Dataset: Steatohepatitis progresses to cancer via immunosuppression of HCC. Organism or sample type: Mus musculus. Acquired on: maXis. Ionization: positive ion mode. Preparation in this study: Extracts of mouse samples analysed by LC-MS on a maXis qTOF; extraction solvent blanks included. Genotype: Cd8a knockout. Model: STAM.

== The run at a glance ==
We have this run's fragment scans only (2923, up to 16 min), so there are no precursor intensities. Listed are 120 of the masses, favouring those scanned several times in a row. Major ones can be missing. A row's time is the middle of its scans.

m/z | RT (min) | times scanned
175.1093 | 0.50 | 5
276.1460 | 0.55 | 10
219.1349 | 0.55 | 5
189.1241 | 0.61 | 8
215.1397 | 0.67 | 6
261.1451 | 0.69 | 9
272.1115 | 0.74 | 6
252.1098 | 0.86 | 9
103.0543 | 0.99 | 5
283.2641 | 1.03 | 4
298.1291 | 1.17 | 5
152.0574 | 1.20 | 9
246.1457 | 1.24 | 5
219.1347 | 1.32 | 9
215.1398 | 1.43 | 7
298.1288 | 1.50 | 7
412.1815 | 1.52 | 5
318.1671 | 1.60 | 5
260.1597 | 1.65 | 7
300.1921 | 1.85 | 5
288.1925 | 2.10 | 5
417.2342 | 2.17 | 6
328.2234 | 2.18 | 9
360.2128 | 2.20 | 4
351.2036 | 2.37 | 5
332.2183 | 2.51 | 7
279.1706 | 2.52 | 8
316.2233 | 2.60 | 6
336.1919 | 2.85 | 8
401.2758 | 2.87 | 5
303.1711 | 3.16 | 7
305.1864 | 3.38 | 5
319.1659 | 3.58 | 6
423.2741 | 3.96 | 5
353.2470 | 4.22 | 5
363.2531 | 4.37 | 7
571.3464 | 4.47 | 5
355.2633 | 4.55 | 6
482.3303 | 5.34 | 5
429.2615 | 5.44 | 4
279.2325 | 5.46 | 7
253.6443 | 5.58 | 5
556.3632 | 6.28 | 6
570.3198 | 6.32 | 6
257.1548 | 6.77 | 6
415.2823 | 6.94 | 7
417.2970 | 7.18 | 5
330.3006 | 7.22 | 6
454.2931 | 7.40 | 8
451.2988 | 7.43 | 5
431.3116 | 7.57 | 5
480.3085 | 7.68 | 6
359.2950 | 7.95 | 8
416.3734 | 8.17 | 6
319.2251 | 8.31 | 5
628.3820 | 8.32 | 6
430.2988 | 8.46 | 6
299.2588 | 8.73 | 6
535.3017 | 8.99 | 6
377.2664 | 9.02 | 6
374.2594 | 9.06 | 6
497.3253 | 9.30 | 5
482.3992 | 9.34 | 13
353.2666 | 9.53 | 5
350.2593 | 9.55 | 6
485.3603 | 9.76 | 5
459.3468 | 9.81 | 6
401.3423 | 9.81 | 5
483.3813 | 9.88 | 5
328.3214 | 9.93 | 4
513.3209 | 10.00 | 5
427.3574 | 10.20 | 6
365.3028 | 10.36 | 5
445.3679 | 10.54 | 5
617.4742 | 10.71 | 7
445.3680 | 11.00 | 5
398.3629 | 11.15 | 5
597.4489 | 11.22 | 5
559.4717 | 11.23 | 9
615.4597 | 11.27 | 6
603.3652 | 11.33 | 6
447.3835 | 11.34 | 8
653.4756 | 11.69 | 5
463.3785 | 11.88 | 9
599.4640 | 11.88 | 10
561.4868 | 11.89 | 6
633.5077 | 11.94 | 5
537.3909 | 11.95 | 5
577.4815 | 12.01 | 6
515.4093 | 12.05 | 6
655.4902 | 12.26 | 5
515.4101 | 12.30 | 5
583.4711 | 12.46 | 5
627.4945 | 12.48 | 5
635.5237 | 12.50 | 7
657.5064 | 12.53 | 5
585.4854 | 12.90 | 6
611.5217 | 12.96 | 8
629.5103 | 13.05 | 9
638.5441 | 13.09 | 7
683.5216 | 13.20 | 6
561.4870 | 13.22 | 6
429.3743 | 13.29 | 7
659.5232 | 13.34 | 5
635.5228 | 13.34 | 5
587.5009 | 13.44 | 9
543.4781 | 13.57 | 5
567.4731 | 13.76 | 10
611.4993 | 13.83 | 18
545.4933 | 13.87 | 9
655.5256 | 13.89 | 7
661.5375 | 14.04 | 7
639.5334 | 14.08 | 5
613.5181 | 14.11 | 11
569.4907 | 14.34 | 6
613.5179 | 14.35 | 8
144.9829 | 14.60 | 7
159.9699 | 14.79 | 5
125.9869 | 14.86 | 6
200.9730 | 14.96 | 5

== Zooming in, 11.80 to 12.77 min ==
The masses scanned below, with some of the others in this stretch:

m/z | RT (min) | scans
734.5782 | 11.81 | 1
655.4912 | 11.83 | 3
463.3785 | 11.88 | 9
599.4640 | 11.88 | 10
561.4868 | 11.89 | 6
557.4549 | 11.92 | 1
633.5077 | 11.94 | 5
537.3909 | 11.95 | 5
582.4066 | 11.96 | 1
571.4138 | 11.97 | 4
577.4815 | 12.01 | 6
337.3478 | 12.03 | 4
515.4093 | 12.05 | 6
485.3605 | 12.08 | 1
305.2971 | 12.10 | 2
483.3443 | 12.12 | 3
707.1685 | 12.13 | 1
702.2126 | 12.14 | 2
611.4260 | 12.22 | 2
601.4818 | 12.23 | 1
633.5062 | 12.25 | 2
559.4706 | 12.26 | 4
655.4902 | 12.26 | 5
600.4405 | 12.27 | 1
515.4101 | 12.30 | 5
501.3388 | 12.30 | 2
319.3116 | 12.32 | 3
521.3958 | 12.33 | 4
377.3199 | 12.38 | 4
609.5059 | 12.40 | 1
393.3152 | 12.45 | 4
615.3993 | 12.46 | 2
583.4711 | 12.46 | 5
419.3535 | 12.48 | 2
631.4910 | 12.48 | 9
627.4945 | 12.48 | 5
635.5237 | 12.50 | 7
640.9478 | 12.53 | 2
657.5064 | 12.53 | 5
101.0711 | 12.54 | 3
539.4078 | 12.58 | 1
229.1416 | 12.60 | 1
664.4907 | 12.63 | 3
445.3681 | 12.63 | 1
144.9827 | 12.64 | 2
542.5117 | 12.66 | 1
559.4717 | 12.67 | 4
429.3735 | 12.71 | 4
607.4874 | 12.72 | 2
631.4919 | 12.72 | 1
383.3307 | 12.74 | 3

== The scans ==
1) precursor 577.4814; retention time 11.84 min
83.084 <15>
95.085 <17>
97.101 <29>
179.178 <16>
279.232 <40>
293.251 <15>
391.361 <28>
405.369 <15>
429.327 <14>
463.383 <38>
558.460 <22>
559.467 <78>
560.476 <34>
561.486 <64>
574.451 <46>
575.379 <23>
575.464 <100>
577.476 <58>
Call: Low-mass fragments fit 97.101 C7H13+, 95.085 C7H11+.

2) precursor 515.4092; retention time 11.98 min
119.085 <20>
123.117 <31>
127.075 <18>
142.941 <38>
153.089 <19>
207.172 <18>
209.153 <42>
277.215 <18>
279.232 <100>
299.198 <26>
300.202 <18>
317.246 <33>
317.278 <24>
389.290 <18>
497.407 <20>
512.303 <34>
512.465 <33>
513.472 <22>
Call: Low-mass fragments fit 123.117 C9H15+, 119.085 C9H11+.

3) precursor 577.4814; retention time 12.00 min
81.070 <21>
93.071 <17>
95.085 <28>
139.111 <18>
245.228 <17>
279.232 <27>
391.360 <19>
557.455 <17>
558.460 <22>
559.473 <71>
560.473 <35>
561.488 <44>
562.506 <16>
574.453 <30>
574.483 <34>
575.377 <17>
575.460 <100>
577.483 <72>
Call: Ion formula probably C36H65O5+. A better scan would help confirm this.

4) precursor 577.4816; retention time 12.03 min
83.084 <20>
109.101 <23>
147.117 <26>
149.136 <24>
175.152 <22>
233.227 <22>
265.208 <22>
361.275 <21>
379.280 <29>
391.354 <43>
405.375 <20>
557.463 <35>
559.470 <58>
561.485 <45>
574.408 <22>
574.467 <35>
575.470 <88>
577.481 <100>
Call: Ion formula probably C36H65O5+.

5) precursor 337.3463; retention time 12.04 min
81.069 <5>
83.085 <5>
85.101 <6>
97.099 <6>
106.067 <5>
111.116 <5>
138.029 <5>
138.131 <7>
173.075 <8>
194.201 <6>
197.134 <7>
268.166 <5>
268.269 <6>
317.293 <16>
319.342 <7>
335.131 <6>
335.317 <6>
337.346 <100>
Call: Ion formula probably C23H45O+. Another ion of the same compound would help confirm this.

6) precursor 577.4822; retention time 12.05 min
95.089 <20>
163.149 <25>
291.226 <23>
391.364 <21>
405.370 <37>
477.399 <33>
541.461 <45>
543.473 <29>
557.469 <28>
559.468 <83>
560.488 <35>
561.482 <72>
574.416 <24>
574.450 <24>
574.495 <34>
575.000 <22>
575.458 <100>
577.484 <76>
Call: Ion formula probably C36H65O5+. Some main peaks are unassigned, so the spectrum may be mixed.

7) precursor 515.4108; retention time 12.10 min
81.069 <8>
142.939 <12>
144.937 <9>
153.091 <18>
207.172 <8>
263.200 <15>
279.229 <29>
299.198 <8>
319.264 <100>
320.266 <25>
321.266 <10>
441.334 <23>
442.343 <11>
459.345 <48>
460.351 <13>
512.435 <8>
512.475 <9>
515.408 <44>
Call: Ion formula probably C33H55O4+.
Assigned peaks:
515.408 = C33H55O4+ precursor
459.345 = C29H47O4+
442.343 = C29H46O3+•
319.264 = C21H35O2+
263.200 = C17H27O2+
153.091 = C9H13O2+
81.069 = C6H9+

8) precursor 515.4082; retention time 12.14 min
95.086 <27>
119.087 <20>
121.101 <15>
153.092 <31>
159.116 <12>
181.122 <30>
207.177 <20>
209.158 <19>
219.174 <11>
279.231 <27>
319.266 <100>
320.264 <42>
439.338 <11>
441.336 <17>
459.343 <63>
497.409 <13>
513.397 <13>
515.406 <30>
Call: Ion formula probably C33H55O4+. A better scan would help confirm this.

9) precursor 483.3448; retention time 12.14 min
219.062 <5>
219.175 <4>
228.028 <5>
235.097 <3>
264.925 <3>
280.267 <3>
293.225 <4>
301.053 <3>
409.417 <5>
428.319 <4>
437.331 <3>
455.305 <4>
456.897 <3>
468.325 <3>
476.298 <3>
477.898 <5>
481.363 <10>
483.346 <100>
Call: Ion formula probably C31H47O4+. A better scan would help confirm this.

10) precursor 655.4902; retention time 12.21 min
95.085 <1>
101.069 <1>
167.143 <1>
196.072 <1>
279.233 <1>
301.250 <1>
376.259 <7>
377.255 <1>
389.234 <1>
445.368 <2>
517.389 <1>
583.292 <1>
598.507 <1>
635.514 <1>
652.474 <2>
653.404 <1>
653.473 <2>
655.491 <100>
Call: Ion formula probably C39H68NaO6+. Another ion of the same compound would help confirm this.
Assigned peaks:
655.491 = C39H68NaO6+ precursor
517.389 = C32H53O5+
445.368 = C29H49O3+
301.250 = C19H34NaO+
167.143 = C11H19O+
95.085 = C7H11+

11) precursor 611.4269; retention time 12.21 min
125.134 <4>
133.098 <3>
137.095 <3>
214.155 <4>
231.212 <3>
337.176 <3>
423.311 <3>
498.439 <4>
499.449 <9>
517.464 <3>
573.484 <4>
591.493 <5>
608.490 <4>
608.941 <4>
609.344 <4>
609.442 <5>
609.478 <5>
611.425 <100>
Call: Ion formula probably C33H59N2O8+.

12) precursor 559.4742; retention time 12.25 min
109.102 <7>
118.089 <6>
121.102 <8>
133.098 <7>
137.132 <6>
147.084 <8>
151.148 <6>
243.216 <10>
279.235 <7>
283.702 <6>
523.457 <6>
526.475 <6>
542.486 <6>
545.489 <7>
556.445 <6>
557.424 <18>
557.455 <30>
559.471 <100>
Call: Ion formula probably C36H63O4+. A better scan would help confirm this.

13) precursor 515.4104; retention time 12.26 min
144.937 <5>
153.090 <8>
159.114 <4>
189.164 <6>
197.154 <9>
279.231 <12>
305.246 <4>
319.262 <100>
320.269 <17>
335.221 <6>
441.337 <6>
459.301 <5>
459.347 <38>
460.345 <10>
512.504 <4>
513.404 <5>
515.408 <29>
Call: Ion formula probably C33H55O4+. A better scan would help confirm this.
Assigned peaks:
515.408 = C33H55O4+ precursor
459.347 = C29H47O4+
441.337 = C29H45O3+
335.221 = C20H31O4+
320.269 = C21H36O2+•
319.262 = C21H35O2+
279.231 = C18H31O2+
197.154 = C12H21O2+
189.164 = C14H21+

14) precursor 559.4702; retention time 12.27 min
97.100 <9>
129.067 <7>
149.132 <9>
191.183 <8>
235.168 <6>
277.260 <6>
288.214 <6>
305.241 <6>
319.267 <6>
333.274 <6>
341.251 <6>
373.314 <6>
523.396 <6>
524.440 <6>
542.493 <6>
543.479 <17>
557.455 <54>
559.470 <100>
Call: Ion formula probably C36H63O4+. A better scan would help confirm this.

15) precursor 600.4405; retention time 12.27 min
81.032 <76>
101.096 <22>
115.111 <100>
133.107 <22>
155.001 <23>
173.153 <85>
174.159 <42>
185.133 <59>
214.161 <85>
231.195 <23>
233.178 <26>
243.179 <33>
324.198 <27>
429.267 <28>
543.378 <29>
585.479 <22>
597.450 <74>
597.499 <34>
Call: Low-mass fragments fit 115.111 C7H15O+, 101.096 C6H13O+.

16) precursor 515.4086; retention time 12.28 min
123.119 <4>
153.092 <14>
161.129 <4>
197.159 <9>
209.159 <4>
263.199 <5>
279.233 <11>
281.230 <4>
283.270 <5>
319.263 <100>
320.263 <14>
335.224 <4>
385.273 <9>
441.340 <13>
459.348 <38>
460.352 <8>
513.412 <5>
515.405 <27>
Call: Ion formula probably C33H55O4+. A better scan would help confirm this.
Assigned peaks:
515.405 = C33H55O4+ precursor
459.348 = C29H47O4+
385.273 = C25H37O3+
319.263 = C21H35O2+
279.233 = C18H31O2+
263.199 = C17H27O2+
153.092 = C9H13O2+

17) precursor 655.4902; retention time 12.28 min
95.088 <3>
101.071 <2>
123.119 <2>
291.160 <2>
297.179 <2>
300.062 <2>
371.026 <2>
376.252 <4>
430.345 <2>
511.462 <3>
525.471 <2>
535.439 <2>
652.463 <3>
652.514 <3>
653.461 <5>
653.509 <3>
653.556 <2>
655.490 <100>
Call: Low-mass fragments fit 101.071 C4H9N2O+.

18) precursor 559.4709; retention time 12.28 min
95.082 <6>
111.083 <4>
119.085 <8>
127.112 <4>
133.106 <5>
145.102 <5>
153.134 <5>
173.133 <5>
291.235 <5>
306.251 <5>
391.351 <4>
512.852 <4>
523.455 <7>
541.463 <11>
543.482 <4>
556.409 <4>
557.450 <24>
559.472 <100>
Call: Ion formula probably C36H63O4+.

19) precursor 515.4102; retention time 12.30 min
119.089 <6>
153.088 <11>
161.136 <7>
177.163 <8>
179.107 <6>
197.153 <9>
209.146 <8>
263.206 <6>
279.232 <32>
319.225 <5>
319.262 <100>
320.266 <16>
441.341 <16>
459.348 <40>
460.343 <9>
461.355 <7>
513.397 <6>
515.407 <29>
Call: Ion formula probably C33H55O4+.
Assigned peaks:
515.407 = C33H55O4+ precursor
459.348 = C29H47O4+
319.262 = C21H35O2+
279.232 = C18H31O2+
197.153 = C12H21O2+
179.107 = C11H15O2+
177.163 = C13H21+

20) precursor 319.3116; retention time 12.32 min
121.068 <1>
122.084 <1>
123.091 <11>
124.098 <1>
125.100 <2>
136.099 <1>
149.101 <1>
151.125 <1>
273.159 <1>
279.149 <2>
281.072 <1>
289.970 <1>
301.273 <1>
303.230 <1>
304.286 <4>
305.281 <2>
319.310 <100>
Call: Tentatively N,N-dimethyl-1-tetradecylpyridin-1-ium-4-amine, CCCCCCCCCCCCCC[n+]1ccc(N(C)C)cc1 or a related isomer (C21H39N2, [M]+). A better scan would help confirm this.
Assigned peaks:
319.310 = C21H39N2+ precursor
304.286 = C20H36N2+•
123.091 = C7H11N2+
122.084 = C7H10N2+•

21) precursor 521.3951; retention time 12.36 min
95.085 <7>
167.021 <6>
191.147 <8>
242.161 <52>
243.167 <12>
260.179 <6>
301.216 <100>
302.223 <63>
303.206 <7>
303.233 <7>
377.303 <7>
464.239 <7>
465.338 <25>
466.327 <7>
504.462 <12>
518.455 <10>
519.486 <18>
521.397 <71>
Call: Ranked ion formulas (unconfirmed): C30H53N2O5+, score 0.18.

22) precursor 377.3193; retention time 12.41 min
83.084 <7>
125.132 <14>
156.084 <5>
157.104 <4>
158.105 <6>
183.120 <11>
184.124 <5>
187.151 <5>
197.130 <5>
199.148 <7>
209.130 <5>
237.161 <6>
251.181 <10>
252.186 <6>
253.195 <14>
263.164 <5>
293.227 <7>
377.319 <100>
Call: Ion formula probably C28H41+. A better scan would help confirm this.

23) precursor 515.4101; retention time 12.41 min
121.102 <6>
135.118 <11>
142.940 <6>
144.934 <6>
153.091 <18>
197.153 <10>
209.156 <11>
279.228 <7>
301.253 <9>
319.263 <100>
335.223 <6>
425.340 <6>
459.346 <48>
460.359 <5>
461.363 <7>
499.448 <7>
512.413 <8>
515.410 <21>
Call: Ion formula C33H55O4+; adduct and structure open.
Assigned peaks:
515.410 = C33H55O4+ precursor
461.363 = C29H49O4+
459.346 = C29H47O4+
425.340 = C29H45O2+
319.263 = C21H35O2+
301.253 = C21H33O+
197.153 = C12H21O2+
153.091 = C9H13O2+
135.118 = C10H15+
121.102 = C9H13+

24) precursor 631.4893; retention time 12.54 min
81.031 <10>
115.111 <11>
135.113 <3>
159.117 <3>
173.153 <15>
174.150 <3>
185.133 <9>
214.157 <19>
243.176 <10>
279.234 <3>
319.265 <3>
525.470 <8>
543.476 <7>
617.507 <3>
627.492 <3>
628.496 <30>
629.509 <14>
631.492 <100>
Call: Low-mass fragments fit 159.117 C12H15+, 135.113 C5H15N2O2+.

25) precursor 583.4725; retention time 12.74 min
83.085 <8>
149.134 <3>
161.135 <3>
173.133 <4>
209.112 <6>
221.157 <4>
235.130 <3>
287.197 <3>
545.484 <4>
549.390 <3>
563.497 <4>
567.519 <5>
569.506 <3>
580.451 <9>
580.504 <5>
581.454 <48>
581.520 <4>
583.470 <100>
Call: Ion formula probably C38H63O4+.

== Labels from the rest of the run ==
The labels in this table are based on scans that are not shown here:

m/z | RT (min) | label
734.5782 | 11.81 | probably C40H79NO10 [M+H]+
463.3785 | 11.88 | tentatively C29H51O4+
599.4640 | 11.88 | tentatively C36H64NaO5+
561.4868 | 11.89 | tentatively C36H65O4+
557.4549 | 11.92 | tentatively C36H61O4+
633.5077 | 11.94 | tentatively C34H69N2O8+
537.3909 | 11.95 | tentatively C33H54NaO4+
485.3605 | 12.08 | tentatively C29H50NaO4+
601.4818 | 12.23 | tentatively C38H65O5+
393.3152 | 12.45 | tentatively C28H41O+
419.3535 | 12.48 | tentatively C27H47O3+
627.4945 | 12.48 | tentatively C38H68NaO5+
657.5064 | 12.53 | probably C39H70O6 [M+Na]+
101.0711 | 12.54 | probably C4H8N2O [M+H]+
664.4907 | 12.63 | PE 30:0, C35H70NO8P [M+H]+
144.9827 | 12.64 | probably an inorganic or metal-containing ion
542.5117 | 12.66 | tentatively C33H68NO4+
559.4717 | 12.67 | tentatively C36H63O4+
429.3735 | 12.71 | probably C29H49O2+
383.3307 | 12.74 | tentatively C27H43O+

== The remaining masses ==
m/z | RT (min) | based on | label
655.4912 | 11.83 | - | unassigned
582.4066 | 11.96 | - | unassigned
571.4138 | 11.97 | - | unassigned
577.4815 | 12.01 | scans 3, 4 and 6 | tentatively C36H65O5+
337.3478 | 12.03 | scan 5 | tentatively C23H45O+
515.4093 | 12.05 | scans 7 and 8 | tentatively C33H55O4+
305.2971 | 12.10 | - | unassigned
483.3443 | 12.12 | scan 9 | tentatively C31H47O4+
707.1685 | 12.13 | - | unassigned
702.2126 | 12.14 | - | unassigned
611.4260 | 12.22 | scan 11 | tentatively C33H59N2O8+
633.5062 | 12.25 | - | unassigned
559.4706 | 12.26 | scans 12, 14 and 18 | tentatively C36H63O4+
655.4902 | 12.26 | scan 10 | tentatively C39H68NaO6+
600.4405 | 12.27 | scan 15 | unassigned
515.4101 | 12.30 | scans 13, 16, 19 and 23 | tentatively C33H55O4+
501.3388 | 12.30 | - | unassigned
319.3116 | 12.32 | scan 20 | tentatively N,N-dimethyl-1-tetradecylpyridin-1-ium-4-amine or an isomer, C21H39N2 [M]+, usually a lab contaminant
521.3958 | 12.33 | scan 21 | unassigned
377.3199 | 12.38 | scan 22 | tentatively C28H41+
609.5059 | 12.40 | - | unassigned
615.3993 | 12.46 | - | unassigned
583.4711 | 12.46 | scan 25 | tentatively C38H63O4+
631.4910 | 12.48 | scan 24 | unassigned
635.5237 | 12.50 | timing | probably [M+H]+ of the molecule that gives 657.5064 (C39H70O6)
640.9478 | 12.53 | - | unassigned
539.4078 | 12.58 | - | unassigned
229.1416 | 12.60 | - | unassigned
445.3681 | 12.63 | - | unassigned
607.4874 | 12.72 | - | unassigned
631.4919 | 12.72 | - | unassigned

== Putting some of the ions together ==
- At 12.53 min, 2 masses probably come from one molecule, C39H70O6: 657.5064 [M+Na]+ and 635.5237 [M+H]+.